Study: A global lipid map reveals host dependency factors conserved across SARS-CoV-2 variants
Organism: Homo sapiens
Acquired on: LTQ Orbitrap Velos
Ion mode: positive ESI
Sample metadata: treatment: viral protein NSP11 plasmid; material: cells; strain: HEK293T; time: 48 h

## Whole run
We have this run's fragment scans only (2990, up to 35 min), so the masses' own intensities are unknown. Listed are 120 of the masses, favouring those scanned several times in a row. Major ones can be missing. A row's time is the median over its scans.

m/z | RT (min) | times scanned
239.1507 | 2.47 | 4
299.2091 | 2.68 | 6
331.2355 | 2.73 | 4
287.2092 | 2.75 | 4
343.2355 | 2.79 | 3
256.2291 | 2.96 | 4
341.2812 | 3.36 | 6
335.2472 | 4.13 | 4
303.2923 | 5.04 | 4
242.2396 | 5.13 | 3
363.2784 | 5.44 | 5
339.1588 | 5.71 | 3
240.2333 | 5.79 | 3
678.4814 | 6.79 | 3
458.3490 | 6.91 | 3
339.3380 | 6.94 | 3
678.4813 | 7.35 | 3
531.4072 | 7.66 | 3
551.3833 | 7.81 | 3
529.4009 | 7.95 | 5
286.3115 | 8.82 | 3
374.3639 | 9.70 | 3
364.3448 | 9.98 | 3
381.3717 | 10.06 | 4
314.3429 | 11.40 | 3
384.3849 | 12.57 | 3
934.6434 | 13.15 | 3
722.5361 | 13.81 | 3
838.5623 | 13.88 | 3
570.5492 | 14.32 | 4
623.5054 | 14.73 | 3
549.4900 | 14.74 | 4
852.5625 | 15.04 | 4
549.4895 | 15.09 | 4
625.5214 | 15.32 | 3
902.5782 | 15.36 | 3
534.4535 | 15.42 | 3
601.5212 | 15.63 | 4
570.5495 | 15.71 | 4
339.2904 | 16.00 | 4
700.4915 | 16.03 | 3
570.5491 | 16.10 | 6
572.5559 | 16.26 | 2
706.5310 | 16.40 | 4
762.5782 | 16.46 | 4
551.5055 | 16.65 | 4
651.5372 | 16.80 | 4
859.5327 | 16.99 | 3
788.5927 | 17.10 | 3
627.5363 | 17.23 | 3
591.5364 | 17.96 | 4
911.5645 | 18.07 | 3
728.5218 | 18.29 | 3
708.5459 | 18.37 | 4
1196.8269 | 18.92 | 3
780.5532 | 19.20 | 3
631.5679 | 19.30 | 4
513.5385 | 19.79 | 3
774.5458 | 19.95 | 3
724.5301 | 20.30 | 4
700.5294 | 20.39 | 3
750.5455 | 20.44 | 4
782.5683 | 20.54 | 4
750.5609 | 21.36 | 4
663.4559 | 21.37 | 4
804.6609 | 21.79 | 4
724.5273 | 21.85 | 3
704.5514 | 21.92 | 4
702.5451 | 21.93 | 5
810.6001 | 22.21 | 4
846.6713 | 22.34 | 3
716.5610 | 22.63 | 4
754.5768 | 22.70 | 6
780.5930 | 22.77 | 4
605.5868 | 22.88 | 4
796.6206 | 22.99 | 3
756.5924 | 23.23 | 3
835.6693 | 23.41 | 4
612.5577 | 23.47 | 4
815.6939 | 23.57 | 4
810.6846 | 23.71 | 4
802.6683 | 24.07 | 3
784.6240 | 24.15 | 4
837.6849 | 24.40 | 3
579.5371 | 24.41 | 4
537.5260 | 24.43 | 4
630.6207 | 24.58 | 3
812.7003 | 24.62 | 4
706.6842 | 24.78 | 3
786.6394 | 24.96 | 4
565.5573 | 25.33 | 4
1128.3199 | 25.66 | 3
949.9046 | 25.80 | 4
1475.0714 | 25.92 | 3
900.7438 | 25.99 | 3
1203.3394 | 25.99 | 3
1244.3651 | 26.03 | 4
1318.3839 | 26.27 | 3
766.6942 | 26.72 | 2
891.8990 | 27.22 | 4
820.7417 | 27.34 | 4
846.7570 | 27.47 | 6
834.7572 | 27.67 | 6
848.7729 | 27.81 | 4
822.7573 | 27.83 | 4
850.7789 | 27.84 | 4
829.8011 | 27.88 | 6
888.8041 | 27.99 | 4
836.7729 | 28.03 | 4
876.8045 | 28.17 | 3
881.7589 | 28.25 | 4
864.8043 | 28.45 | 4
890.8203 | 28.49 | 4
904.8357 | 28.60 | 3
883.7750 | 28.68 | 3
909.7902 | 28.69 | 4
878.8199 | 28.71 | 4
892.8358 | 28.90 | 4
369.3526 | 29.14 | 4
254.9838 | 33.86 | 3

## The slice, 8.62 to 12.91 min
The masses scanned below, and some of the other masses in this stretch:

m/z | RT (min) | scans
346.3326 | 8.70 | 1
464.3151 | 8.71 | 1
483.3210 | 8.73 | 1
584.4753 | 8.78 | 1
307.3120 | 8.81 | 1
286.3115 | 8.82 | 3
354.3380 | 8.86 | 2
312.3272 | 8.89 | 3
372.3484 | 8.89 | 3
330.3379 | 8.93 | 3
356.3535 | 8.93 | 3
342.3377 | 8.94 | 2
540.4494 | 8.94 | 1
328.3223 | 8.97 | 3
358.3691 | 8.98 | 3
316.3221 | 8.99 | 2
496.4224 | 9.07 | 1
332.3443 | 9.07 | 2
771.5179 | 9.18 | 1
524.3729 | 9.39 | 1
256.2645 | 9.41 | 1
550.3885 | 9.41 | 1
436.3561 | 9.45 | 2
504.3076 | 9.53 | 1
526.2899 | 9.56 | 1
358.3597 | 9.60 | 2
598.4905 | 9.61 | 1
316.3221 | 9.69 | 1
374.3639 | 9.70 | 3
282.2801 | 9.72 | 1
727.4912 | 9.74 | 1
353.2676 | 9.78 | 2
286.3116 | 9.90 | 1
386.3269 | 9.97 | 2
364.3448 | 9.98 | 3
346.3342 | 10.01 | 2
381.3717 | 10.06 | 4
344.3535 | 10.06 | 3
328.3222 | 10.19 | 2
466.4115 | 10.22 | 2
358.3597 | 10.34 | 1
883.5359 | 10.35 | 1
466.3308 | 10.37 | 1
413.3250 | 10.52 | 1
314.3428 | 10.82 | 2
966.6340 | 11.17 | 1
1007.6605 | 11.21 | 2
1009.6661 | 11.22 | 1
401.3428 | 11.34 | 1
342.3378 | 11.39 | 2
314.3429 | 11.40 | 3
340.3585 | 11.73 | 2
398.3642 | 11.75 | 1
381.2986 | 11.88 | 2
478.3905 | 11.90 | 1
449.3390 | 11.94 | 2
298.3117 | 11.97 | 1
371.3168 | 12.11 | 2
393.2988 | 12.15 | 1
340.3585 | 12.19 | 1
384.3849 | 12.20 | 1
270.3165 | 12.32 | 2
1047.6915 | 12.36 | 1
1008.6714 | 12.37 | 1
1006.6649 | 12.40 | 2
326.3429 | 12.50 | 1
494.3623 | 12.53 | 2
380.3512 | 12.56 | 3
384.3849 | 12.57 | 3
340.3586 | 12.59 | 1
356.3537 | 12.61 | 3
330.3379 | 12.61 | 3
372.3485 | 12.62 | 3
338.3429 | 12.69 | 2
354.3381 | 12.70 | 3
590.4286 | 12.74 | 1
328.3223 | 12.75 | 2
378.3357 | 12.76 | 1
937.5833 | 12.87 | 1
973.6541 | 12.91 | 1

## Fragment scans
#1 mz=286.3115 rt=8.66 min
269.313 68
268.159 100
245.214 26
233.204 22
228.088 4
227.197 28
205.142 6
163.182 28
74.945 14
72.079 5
Ion formula probably C18H40NO+. A better scan would help confirm this. Some main peaks are unassigned, so the spectrum may be mixed.

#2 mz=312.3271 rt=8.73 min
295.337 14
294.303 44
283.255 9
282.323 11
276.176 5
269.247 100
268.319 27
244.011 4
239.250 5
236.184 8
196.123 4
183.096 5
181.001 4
Ion formula probably C20H42NO+. Another ion of the same compound would help confirm this. Some main peaks are unassigned, so the spectrum may be mixed.

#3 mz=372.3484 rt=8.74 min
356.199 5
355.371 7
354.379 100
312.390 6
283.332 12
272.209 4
The ion is C22H46NO3+. A better scan would help confirm this. Some main peaks are unassigned, so the spectrum may be mixed.

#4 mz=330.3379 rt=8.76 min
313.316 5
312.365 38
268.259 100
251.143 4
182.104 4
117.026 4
Likely formula C20H40O2 ([M+NH4]+, ion C20H44NO2+). Some main peaks are unassigned, so the spectrum may be mixed.

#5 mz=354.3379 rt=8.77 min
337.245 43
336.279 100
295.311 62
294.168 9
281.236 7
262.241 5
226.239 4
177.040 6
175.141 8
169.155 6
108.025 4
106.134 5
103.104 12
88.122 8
Ion formula probably C22H44NO2+. Some main peaks are unassigned, so the spectrum may be mixed.

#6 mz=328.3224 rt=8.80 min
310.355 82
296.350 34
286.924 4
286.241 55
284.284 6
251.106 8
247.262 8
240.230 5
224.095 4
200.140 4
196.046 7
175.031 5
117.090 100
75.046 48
Ion formula probably C20H42NO2+. Some main peaks are unassigned, so the spectrum may be mixed.

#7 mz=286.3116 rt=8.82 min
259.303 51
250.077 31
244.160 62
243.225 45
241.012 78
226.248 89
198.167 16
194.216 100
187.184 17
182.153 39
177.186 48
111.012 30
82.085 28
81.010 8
Ion formula probably C18H40NO+. A better scan would help confirm this. Some main peaks are unassigned, so the spectrum may be mixed.

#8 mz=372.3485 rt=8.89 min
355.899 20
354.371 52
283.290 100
Ion formula probably C22H46NO3+. Some main peaks are unassigned, so the spectrum may be mixed.

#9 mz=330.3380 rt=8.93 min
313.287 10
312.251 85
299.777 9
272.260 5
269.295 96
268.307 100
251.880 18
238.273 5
Ion formula probably C20H44NO2+. Some main peaks are unassigned, so the spectrum may be mixed.

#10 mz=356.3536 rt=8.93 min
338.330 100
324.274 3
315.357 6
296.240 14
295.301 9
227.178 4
The ion is C22H46NO2+. A better scan would help confirm this. Some main peaks are unassigned, so the spectrum may be mixed.

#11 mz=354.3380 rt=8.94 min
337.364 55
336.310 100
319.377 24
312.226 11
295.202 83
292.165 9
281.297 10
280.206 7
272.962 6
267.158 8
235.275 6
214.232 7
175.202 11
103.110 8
Ion formula probably C22H44NO2+. A better scan would help confirm this. Some main peaks are unassigned, so the spectrum may be mixed.

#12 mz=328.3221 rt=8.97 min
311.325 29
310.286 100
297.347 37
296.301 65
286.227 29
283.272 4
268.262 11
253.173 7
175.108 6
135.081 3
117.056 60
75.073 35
Ion formula probably C20H42NO2+. Some main peaks are unassigned, so the spectrum may be mixed.

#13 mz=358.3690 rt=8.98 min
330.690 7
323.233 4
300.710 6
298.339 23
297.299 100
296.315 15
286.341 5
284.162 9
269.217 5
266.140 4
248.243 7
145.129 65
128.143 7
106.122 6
Ion formula probably C22H48NO2+. Some main peaks are unassigned, so the spectrum may be mixed.

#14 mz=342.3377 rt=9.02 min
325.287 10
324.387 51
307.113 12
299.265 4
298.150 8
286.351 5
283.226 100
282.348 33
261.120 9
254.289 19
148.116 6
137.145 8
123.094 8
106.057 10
Ion formula probably C21H44NO2+. Some main peaks are unassigned, so the spectrum may be mixed.

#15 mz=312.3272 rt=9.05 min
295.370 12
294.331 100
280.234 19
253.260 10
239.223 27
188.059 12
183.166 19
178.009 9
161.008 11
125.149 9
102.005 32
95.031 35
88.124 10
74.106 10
Ion formula probably C20H42NO+. A better scan would help confirm this. Some main peaks are unassigned, so the spectrum may be mixed.

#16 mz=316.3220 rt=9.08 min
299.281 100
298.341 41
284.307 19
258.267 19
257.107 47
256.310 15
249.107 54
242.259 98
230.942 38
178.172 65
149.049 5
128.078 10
Ion formula probably C19H42NO2+. Some main peaks are unassigned, so the spectrum may be mixed.

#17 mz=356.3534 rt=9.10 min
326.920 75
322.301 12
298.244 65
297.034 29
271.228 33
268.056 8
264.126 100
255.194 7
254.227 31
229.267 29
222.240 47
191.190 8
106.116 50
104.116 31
The ion is C22H46NO2+. Some main peaks are unassigned, so the spectrum may be mixed.

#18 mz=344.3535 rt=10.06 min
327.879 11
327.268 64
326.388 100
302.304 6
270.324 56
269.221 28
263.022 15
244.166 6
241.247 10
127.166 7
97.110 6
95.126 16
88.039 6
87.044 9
Ion formula probably C21H46NO2+. Some main peaks are unassigned, so the spectrum may be mixed.

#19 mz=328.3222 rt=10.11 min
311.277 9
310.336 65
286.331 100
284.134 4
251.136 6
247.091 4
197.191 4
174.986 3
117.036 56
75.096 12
The ion is C20H42NO2+. Some main peaks are unassigned, so the spectrum may be mixed.

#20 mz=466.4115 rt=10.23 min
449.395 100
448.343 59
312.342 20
The ion is C25H56NO6+. A better scan would help confirm this. Some main peaks are unassigned, so the spectrum may be mixed.

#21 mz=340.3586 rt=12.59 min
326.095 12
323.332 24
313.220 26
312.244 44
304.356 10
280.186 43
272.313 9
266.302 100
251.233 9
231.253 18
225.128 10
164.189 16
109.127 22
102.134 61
Ion formula probably C22H46NO+. A better scan would help confirm this. Some main peaks are unassigned, so the spectrum may be mixed.

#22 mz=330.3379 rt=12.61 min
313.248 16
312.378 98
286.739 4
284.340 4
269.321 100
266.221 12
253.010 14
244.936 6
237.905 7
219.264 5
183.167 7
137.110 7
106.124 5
The ion is C20H44NO2+. Some main peaks are unassigned, so the spectrum may be mixed.

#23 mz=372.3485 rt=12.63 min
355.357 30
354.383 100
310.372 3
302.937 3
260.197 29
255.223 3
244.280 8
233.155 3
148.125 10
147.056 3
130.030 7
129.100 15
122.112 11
Ion formula probably C22H46NO3+. Some main peaks are unassigned, so the spectrum may be mixed.

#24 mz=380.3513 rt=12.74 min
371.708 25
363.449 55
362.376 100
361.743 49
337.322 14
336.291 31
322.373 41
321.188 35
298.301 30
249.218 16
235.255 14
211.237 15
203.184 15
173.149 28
Ion formula probably C22H47NNaO2+. Another ion of the same compound would help confirm this. Some main peaks are unassigned, so the spectrum may be mixed.

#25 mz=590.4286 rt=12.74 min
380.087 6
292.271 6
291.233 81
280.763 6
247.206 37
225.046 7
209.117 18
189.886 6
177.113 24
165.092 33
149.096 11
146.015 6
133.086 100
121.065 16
Tentatively CCCCCCCCCc1ccc(OCCOCCOCCOCCOCCOCCOCCOCCO)cc1 or a related isomer (C31H56O9, [M+NH4]+).
Chance of each structure for C31H56O9 [M+NH4]+: 33% CCCCCCCCCc1ccc(OCCOCCOCCOCCOCCOCCOCCOCCO)cc1 | 4% CCC(C)CCC(CC)c1ccc(OCCOCCOCCOCCOCCOCCOCCOCCO)cc1 | 4% CCCCCCC(C)(C)c1ccc(OCCOCCOCCOCCOCCOCCOCCOCCO)cc1 | 3% CCCCC(CCCC)c1ccc(OCCOCCOCCOCCOCCOCCOCCOCCO)cc1 | 56% something else
Peak assignments: 121.065 C8H9O+ | 149.096 C10H13O+ | 165.092 C10H13O2+ | 209.117 C12H17O3+ | 247.206 C17H27O+ | 291.233 C19H31O2+

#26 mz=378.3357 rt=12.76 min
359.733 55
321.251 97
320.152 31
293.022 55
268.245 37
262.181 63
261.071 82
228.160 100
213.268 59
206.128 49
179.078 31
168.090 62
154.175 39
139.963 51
Ion formula probably C22H45NNaO2+. Another ion of the same compound would help confirm this. Some main peaks are unassigned, so the spectrum may be mixed.

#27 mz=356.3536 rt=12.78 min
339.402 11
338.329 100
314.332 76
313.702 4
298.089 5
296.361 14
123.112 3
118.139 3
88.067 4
Ion formula probably C22H46NO2+. Some main peaks are unassigned, so the spectrum may be mixed.

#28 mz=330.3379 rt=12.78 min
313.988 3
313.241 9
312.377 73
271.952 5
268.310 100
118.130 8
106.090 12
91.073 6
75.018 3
Ion formula probably C20H44NO2+.

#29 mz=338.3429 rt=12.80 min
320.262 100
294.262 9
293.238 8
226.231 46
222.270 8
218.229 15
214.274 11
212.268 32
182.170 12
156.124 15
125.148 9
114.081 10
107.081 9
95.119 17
Ion formula probably C22H44NO+. A better scan would help confirm this. Some main peaks are unassigned, so the spectrum may be mixed.

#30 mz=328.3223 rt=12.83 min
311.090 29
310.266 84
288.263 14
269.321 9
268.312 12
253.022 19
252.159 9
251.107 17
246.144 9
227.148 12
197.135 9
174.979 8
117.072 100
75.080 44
Ion formula probably C20H42NO2+. Some main peaks are unassigned, so the spectrum may be mixed.

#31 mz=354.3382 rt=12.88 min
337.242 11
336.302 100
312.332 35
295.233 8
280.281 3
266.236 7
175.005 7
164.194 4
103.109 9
Ion formula probably C22H44NO2+.

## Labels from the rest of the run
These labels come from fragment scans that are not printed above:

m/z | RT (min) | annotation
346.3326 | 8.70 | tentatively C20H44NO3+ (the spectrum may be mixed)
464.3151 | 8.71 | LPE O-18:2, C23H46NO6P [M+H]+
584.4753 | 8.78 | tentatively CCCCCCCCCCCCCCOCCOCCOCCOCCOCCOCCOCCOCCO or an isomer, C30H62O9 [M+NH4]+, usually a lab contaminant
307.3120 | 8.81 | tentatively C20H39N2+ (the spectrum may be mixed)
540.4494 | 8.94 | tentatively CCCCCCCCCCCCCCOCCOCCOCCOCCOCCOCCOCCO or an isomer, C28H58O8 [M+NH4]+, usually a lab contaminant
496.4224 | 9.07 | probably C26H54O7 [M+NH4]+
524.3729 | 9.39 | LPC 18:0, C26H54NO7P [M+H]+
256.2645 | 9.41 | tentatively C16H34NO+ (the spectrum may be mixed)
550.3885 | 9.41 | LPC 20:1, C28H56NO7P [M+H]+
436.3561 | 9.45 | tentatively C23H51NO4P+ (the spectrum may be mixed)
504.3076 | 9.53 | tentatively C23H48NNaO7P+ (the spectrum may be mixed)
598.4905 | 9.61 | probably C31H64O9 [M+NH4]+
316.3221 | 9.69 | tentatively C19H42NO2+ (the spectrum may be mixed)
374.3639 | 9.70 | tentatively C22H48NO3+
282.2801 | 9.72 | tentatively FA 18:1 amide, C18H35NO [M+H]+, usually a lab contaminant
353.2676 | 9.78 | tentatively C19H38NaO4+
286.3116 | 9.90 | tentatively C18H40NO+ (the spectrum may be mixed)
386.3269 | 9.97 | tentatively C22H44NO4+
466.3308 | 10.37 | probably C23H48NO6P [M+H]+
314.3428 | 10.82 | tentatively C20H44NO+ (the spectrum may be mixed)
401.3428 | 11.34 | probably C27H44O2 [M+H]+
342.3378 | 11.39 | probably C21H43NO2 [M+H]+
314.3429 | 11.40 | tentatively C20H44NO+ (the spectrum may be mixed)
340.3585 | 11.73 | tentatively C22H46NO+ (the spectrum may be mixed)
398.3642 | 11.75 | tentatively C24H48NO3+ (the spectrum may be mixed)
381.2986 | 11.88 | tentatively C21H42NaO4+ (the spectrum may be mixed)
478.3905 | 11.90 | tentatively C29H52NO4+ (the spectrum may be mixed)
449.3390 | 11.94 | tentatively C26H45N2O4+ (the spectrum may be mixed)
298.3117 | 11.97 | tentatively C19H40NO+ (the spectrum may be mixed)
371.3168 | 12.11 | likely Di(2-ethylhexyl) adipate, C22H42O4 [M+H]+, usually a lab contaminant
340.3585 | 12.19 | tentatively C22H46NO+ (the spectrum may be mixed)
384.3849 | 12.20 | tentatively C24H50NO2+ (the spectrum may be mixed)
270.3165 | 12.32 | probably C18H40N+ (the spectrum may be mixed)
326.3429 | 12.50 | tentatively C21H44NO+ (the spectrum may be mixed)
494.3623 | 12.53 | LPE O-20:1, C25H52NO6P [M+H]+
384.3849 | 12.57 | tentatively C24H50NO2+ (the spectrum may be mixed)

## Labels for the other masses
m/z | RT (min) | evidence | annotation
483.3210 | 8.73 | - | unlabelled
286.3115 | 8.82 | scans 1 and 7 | tentatively C18H40NO+ (the spectrum may be mixed)
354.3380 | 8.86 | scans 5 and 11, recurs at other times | tentatively C22H44NO2+ (the spectrum may be mixed) (perhaps background, or a peak's tail)
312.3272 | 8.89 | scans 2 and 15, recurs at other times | tentatively C20H42NO+ (the spectrum may be mixed) (perhaps background, or a peak's tail)
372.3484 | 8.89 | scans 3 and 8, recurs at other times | probably C22H46NO3+ (the spectrum may be mixed) (perhaps background, or a peak's tail)
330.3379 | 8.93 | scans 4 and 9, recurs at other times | probably C20H40O2 [M+NH4]+ (the spectrum may be mixed) (perhaps background, or a peak's tail)
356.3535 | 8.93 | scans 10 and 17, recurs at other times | probably C22H46NO2+ (the spectrum may be mixed) (perhaps background, or a peak's tail)
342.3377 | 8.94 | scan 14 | tentatively C21H44NO2+ (the spectrum may be mixed)
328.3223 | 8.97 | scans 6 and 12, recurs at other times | tentatively C20H42NO2+ (the spectrum may be mixed) (perhaps background, or a peak's tail)
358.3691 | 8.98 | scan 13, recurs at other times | tentatively C22H48NO2+ (the spectrum may be mixed) (perhaps background, or a peak's tail)
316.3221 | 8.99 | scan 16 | tentatively C19H42NO2+ (the spectrum may be mixed)
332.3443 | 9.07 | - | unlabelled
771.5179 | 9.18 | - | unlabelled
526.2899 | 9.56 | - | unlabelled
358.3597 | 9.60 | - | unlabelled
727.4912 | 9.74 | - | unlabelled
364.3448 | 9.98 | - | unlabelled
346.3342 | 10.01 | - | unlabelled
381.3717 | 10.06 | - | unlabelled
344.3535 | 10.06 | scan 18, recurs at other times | tentatively C21H46NO2+ (the spectrum may be mixed) (perhaps background, or a peak's tail)
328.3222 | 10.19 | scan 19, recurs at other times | probably C20H42NO2+ (the spectrum may be mixed) (perhaps background, or a peak's tail)
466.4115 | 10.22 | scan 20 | probably C25H56NO6+ (the spectrum may be mixed)
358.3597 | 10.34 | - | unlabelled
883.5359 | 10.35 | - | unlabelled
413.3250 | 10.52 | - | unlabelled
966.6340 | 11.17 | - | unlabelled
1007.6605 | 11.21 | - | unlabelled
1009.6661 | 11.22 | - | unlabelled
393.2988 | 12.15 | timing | probably [M+Na]+ of the molecule that gives 371.3168 (likely Di(2-ethylhexyl) adipate), usually a lab contaminant
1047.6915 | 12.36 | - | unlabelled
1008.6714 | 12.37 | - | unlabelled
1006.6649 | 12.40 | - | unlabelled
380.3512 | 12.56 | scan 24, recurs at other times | tentatively C22H47NNaO2+ (the spectrum may be mixed) (perhaps background, or a peak's tail)
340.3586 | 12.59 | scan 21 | tentatively C22H46NO+ (the spectrum may be mixed)
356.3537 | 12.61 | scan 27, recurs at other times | tentatively C22H46NO2+ (the spectrum may be mixed) (perhaps background, or a peak's tail)
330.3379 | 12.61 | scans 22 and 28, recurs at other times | probably C20H44NO2+ (the spectrum may be mixed) (perhaps background, or a peak's tail)
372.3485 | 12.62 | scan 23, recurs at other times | tentatively C22H46NO3+ (the spectrum may be mixed) (perhaps background, or a peak's tail)
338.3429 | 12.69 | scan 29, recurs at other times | tentatively C22H44NO+ (the spectrum may be mixed) (perhaps background, or a peak's tail)
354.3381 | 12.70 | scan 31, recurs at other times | tentatively C22H44NO2+ (perhaps background, or a peak's tail)
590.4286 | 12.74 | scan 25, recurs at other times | tentatively CCCCCCCCCc1ccc(OCCOCCOCCOCCOCCOCCOCCOCCO)cc1 or an isomer, C31H56O9 [M+NH4]+, usually a lab contaminant (perhaps background, or a peak's tail)
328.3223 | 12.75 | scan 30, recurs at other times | tentatively C20H42NO2+ (the spectrum may be mixed) (perhaps background, or a peak's tail)
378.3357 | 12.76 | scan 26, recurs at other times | tentatively C22H45NNaO2+ (the spectrum may be mixed) (perhaps background, or a peak's tail)
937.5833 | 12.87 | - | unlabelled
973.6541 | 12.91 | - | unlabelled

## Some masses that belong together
- At 12.11 min, 2 masses probably come from one molecule, likely Di(2-ethylhexyl) adipate (C22H42O4), usually a lab contaminant: 371.3168 [M+H]+ and 393.2988 [M+Na]+.